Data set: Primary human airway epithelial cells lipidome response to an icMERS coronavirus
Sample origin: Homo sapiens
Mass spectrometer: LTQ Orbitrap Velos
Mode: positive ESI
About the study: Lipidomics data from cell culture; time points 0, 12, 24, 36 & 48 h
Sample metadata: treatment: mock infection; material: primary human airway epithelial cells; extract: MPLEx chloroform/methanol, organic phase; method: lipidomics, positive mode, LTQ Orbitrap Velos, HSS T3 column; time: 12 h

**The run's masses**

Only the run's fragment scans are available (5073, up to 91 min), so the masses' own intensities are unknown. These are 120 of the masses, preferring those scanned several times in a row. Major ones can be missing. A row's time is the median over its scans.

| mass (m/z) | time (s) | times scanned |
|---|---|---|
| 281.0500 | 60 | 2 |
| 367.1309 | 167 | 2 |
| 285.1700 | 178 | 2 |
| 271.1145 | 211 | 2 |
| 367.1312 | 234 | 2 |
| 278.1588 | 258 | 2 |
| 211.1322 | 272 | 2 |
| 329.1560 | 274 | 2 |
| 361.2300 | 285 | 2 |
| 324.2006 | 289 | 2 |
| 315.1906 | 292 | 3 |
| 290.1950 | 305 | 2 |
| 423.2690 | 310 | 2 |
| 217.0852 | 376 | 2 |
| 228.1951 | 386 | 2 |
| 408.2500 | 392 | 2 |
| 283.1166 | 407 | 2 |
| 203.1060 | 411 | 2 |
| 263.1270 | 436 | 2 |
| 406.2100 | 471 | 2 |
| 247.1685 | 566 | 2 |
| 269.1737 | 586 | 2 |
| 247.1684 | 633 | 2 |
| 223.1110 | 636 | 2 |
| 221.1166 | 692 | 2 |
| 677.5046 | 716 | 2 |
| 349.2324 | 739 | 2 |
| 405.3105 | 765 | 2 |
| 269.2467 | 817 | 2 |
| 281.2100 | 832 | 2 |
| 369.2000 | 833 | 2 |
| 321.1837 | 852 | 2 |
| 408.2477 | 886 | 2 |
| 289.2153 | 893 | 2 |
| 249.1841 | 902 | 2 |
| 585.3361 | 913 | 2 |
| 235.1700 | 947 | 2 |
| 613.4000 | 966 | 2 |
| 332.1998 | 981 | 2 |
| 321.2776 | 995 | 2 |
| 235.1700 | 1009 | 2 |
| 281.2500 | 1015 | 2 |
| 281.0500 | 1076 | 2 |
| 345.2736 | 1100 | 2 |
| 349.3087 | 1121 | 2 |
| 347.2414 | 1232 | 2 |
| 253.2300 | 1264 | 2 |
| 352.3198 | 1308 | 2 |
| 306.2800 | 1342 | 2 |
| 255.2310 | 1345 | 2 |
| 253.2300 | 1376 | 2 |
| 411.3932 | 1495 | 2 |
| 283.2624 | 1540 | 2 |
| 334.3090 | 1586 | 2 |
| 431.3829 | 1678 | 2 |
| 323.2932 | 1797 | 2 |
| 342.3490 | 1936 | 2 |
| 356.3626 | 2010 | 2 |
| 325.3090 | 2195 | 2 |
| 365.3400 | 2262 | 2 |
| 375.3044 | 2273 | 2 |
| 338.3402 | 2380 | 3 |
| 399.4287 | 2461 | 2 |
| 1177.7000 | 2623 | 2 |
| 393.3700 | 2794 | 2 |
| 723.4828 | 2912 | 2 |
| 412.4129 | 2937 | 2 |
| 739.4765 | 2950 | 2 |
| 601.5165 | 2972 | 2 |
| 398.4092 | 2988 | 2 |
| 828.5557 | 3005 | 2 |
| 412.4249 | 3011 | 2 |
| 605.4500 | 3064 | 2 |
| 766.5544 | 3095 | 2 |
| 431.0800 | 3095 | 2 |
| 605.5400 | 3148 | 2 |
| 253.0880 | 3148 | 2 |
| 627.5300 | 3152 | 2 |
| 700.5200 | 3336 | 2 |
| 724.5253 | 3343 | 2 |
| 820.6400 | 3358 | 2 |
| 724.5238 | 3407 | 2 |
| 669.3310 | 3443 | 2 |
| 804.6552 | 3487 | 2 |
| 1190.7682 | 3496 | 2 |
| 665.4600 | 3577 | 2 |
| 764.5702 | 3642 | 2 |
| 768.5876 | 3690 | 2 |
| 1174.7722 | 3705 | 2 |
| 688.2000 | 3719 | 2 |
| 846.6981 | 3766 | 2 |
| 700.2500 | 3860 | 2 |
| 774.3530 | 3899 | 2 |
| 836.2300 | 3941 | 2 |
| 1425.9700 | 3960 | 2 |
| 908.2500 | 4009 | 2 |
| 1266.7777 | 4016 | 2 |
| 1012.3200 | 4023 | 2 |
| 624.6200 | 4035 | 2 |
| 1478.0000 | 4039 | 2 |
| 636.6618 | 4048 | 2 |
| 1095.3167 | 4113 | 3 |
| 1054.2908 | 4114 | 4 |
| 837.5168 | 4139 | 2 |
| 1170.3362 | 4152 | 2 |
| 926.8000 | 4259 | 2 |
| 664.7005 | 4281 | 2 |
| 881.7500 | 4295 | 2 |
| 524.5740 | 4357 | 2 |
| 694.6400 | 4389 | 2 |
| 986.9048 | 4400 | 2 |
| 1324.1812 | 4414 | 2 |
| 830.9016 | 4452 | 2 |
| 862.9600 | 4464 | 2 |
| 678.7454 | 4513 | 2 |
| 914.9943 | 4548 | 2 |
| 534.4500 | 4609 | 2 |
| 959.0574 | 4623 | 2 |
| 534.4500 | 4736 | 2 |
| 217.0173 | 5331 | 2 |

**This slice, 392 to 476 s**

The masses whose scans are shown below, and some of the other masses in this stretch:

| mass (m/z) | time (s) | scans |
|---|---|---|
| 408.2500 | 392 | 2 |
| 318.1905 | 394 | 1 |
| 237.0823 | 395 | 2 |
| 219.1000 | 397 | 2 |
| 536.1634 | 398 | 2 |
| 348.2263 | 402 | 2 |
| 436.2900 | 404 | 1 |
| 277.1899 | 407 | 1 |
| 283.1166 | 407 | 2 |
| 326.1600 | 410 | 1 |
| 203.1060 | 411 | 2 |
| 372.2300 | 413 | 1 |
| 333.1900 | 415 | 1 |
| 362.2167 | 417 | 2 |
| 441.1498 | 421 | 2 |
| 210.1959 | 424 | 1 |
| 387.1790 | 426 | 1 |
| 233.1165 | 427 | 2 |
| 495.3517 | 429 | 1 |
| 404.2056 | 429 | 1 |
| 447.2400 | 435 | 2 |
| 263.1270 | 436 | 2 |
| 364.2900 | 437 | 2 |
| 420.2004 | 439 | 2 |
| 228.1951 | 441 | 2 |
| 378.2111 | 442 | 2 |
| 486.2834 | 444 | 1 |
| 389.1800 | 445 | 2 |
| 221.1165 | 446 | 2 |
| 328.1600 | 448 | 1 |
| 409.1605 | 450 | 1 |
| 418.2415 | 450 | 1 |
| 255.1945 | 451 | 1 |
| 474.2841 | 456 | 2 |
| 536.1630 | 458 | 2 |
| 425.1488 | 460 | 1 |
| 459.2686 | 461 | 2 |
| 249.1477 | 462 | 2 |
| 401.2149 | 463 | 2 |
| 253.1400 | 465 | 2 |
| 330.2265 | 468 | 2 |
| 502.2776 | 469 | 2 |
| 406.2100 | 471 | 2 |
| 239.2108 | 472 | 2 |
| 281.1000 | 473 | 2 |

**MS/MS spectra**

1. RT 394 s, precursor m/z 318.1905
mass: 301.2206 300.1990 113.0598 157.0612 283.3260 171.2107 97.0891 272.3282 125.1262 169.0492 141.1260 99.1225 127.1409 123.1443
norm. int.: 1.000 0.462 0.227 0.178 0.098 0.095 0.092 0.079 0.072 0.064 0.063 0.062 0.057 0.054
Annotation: By mass alone: 113.0598 C6H9O2+. Formula: undetermined. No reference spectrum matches.

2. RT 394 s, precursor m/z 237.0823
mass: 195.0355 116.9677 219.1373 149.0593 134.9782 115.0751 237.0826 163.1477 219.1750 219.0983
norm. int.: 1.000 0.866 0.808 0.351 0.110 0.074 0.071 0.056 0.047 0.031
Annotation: Reads as inorganic or metal-containing ion. (p = 0.54)

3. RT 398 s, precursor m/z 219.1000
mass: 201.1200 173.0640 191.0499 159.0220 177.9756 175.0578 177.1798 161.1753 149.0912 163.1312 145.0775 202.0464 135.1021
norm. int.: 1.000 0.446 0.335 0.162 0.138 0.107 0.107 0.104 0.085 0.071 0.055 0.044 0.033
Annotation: The ion is C13H15O3+. A better scan would help confirm this. Much of the strong signal is not assigned to this ion.

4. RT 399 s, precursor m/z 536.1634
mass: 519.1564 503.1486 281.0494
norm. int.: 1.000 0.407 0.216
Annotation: Reads as siloxane background ion. A better scan would help confirm this. (p = 0.93)

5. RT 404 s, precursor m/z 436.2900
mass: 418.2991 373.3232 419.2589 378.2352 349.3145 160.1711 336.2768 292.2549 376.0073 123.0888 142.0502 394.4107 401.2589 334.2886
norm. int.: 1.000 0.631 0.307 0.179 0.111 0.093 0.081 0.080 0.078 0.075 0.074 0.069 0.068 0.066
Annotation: By mass alone: 142.0502 C6H8NO3+. Formula: undetermined. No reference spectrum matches.

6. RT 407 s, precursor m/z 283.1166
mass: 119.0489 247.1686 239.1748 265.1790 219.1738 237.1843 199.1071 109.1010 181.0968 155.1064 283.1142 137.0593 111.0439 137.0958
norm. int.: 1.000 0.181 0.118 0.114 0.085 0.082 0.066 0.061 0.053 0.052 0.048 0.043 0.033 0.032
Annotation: Likely formula C14H18O6 ([M+H]+, ion C14H19O6+). (p = 0.80).
Fragment ions: 109.1010 C8H13+ (C6H6O6 lost) | 119.0489 C8H7O+ (C6H12O5 lost) | 137.0593 C8H9O2+ (C6H10O4 lost) | 155.1064 C9H15O2+ (C5H4O4 lost) | 283.1142 precursor

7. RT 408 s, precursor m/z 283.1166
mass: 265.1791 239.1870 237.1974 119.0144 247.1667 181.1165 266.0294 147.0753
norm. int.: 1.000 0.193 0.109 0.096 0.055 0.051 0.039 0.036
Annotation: Best ion formula, uncertain: C14H19O6+. A better scan would help confirm this. Much of the strong signal is not assigned to this ion.

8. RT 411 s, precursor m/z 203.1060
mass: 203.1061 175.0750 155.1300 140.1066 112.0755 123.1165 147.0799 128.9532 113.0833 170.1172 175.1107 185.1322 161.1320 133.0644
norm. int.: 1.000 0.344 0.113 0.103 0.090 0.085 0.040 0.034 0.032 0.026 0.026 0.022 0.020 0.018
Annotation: Best ion formula, uncertain: C13H15O2+. The call may need more than this one scan.

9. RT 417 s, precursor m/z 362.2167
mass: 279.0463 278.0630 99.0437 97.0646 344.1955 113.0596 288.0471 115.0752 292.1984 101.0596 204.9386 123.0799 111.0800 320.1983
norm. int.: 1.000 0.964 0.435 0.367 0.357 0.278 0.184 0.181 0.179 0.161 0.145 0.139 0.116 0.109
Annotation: By mass alone: 115.0752 C6H11O2+, 113.0596 C6H9O2+, 101.0596 C5H9O2+, 97.0646 C6H9O+. Formula: undetermined. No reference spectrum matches.

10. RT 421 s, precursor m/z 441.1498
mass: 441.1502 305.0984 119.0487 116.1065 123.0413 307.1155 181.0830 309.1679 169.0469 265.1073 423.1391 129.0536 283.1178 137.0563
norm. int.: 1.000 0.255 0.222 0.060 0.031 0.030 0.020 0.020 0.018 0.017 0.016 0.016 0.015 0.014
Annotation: Likely formula C22H26O8 ([M+Na]+, ion C22H26NaO8+). (p = 0.89). Likely class: Benzene and substituted derivatives.
Candidates for C22H26O8 [M+Na]+, with the chance of each: Cc1ccc(C(=O)OCC(O)C(O)C(O)C(O)COC(=O)c2ccc(C)cc2)cc1 (in silico): 0.13 | O=C(Cc1ccccc1)OCC(O)C(O)C(O)C(O)COC(=O)Cc1ccccc1: 0.03 | not listed: 0.84
Fragment ions: 119.0487 C8H7O+ | 123.0413 C5H8NaO2+ | 129.0536 C6H9O3+ | 137.0563 C6H10NaO2+ | 169.0469 C6H10NaO4+ | 181.0830 C8H14NaO3+ | 265.1073 C14H17O5+ (C8H9NaO3 lost) | 283.1178 C14H19O6+ (C8H7NaO2 lost) | 305.0984 C14H18NaO6+ (C8H8O2 lost) | 423.1391 C22H24NaO7+ (H2O lost) | 441.1502 precursor

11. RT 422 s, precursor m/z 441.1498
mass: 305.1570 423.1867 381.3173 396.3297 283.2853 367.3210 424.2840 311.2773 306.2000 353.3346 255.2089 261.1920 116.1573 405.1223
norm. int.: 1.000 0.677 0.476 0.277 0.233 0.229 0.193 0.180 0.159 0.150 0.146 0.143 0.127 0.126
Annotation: The ion is C22H26NaO8+. A better scan would help confirm this. Much of the strong signal is not assigned to this ion.

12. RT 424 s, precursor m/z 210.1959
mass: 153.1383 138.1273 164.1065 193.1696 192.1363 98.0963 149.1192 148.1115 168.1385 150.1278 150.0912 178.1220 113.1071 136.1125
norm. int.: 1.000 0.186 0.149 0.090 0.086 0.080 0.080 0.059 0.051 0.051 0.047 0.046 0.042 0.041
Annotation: Likely formula C12H23N3 ([M+H]+, ion C12H24N3+). (p = 0.83).
Fragment ions: 98.0963 C6H12N+ (C6H12N2 lost) | 113.1071 C6H13N2+ (C6H11N lost) | 136.1125 C9H14N+ (C3H10N2 lost) | 138.1273 C9H16N+ (C3H8N2 lost) | 150.1278 C10H16N+ (C2H8N2 lost) | 153.1383 C9H17N2+ (C3H7N lost) | 193.1696 C12H21N2+ (NH3 lost)

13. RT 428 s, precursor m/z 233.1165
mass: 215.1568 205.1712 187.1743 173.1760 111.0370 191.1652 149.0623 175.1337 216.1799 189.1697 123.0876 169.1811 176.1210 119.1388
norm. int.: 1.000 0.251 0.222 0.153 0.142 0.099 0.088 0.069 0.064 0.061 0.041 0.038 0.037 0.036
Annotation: Best ion formula, uncertain: C14H17O3+. A better scan would help confirm this. Much of the strong signal is not assigned to this ion.

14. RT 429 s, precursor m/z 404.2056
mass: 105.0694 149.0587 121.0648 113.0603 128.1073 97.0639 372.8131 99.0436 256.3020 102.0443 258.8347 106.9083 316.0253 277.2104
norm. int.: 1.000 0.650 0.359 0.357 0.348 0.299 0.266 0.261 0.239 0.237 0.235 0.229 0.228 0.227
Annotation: By mass alone: 128.1073 C7H14NO+, 121.0648 C8H9O+, 113.0603 C6H9O2+, 105.0694 C8H9+. Formula: undetermined. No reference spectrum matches.

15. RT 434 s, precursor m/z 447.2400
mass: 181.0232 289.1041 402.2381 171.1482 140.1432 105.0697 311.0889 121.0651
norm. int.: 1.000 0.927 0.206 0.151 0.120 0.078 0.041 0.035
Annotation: By mass alone: 140.1432 C9H18N+, 105.0697 C8H9+. Formula: undetermined. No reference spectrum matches.

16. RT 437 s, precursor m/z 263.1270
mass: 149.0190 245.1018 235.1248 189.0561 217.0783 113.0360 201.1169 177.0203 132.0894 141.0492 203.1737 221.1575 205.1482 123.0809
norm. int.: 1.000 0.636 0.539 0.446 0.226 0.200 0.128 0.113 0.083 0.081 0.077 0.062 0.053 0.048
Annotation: The ion is C15H19O4+. A better scan would help confirm this. Much of the strong signal is not assigned to this ion.

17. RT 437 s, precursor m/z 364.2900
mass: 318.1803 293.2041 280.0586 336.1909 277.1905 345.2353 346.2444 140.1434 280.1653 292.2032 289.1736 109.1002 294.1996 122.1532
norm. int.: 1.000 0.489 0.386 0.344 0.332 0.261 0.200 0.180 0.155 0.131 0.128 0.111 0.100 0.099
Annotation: By mass alone: 140.1434 C9H18N+, 109.1002 C8H13+. Formula: undetermined. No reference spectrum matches.

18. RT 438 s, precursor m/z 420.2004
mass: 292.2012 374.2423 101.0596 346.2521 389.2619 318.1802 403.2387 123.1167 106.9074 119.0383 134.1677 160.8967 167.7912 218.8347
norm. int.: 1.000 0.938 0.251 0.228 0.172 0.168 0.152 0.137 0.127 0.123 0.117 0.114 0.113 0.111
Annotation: By mass alone: 123.1167 C9H15+, 101.0596 C5H9O2+. Formula: undetermined. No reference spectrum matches.

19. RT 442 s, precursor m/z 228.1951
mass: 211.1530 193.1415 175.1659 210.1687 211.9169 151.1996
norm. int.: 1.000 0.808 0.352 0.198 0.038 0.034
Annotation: Best ion formula, uncertain: C13H26NO2+. Much of the strong signal is not assigned to this ion.

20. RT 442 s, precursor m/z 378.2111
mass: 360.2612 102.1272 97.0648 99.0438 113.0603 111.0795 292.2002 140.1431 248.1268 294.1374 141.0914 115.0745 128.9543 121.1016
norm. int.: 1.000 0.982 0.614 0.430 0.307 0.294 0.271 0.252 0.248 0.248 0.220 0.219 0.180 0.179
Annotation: By mass alone: 141.0914 C8H13O2+, 140.1431 C9H18N+, 121.1016 C9H13+, 102.1272 C6H16N+, 99.0438 C5H7O2+, 97.0648 C6H9O+. Formula: undetermined. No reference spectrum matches.

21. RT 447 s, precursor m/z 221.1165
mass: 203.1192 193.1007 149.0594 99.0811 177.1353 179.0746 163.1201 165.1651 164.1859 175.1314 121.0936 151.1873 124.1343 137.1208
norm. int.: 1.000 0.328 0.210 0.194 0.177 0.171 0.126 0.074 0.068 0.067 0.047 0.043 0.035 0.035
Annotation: The ion is C13H17O3+. A better scan would help confirm this. Much of the strong signal is not assigned to this ion.

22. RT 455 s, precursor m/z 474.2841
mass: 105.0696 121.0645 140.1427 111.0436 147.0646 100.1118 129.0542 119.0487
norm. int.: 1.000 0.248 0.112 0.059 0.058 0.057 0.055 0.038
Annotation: Best ion formula, uncertain: C28H36N5O2+. A better scan would help confirm this. (p = 0.80).
Fragment ions: 100.1118 C6H14N+ | 105.0696 C8H9+ | 111.0436 C6H7O2+ | 121.0645 C8H9O+ | 140.1427 C9H18N+

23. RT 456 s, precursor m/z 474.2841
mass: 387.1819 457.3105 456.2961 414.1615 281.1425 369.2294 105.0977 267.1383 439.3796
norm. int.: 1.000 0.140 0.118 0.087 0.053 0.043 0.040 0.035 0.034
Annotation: Likely formula C28H35N5O2 ([M+H]+, ion C28H36N5O2+). (p = 0.80).
Fragment ions: 369.2294 C21H29N4O2+ (C7H7N lost) | 387.1819 C23H23N4O2+ (C5H13N lost)

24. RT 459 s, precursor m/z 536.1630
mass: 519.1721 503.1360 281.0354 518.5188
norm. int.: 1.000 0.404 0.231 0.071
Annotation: Reads as siloxane background ion. A better scan would help confirm this. (p = 0.93)

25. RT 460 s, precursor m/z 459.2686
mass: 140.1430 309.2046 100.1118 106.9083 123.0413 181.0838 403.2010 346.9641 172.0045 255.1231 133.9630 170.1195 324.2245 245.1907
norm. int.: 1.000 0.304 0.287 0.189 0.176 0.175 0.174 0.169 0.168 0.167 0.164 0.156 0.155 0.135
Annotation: By mass alone: 140.1430 C9H18N+, 100.1118 C6H14N+. Formula: undetermined. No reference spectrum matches.

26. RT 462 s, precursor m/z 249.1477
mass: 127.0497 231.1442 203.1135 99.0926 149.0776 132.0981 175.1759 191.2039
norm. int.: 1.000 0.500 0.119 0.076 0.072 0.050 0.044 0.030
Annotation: The ion is C15H21O3+. A better scan would help confirm this. Much of the strong signal is not assigned to this ion.

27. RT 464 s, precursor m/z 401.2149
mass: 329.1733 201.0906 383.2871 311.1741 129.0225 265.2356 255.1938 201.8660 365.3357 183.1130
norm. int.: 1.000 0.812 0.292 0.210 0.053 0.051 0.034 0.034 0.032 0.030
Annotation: Likely formula C20H32O8 ([M+H]+, ion C20H33O8+). (p = 0.76).
Fragment ions: 201.0906 C13H13O2+ | 329.1733 C20H25O4+

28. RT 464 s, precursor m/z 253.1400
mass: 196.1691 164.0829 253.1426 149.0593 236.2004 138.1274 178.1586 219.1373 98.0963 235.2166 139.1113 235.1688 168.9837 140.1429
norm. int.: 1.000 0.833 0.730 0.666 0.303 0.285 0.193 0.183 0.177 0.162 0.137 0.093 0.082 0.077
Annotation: Best ion formula, uncertain: C12H22NaO4+. The call may need more than this one scan.

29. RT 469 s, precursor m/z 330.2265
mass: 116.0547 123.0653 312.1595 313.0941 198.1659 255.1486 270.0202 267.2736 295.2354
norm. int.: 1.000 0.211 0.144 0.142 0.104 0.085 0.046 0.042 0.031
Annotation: The ion is C17H32NO5+. A better scan would help confirm this.

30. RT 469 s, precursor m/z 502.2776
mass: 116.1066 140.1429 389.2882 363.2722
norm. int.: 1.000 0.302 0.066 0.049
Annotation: By mass alone: 140.1429 C9H18N+, 116.1066 C6H14NO+. Tentative formulas, best first: C26H41NNaO7+ 0.09. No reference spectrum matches.

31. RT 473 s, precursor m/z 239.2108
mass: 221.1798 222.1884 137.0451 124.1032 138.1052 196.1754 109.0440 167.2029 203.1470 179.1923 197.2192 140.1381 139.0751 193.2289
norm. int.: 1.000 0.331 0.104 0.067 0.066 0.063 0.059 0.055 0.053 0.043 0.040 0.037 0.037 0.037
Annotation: The ion is C14H27N2O+. A better scan would help confirm this. Much of the strong signal is not assigned to this ion.

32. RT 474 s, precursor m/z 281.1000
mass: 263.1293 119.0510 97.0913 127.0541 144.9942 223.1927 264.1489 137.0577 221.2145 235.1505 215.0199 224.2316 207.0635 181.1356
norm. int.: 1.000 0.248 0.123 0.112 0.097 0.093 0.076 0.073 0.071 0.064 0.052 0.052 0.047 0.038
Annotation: The ion is C14H17O6+. A better scan would help confirm this. Much of the strong signal is not assigned to this ion.

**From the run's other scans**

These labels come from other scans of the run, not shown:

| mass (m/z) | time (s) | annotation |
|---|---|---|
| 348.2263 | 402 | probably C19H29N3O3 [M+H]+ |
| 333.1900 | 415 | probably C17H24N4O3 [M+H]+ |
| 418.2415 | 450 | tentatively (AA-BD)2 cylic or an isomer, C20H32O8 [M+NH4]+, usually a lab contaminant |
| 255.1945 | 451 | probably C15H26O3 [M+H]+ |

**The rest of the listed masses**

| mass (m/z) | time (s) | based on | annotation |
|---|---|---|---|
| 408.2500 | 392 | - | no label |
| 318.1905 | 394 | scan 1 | no label |
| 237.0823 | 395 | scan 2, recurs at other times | probably an inorganic or metal-containing ion (perhaps background, or a peak's tail) |
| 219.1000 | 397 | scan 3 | probably C13H15O3+ (the spectrum may be mixed) |
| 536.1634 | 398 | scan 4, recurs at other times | probably a siloxane background ion (perhaps background, or a peak's tail) |
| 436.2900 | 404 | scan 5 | no label |
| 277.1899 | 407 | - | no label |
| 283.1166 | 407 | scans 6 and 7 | probably C14H18O6 [M+H]+ |
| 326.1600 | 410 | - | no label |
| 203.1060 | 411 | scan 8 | tentatively C13H15O2+ |
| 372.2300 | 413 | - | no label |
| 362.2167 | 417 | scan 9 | no label |
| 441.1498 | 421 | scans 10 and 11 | probably C22H26O8 [M+Na]+ |
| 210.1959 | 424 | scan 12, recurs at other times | probably C12H23N3 [M+H]+ (perhaps background, or a peak's tail) |
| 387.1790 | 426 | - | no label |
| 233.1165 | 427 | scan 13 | tentatively C14H17O3+ (the spectrum may be mixed) |
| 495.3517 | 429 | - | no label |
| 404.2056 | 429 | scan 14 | no label |
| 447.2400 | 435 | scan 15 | no label |
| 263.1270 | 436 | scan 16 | probably C15H19O4+ (the spectrum may be mixed) |
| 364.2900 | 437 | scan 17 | no label |
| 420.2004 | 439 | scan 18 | no label |
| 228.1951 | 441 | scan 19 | tentatively C13H26NO2+ (the spectrum may be mixed) |
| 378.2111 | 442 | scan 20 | no label |
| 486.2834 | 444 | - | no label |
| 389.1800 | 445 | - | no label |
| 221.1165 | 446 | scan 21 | probably C13H17O3+ (the spectrum may be mixed) |
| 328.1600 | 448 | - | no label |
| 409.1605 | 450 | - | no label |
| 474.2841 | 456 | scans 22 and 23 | probably C28H35N5O2 [M+H]+ |
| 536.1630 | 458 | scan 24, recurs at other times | probably a siloxane background ion (perhaps background, or a peak's tail) |
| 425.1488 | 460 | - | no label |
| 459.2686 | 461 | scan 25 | no label |
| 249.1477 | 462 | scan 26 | probably C15H21O3+ (the spectrum may be mixed) |
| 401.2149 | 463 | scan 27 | probably C20H32O8 [M+H]+ |
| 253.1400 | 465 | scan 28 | tentatively C12H22NaO4+ |
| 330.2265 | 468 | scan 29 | probably C17H32NO5+ |
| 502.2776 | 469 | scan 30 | no label |
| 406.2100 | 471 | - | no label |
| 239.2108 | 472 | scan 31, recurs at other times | probably C14H27N2O+ (the spectrum may be mixed) (perhaps background, or a peak's tail) |
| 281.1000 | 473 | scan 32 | probably C14H17O6+ (the spectrum may be mixed) |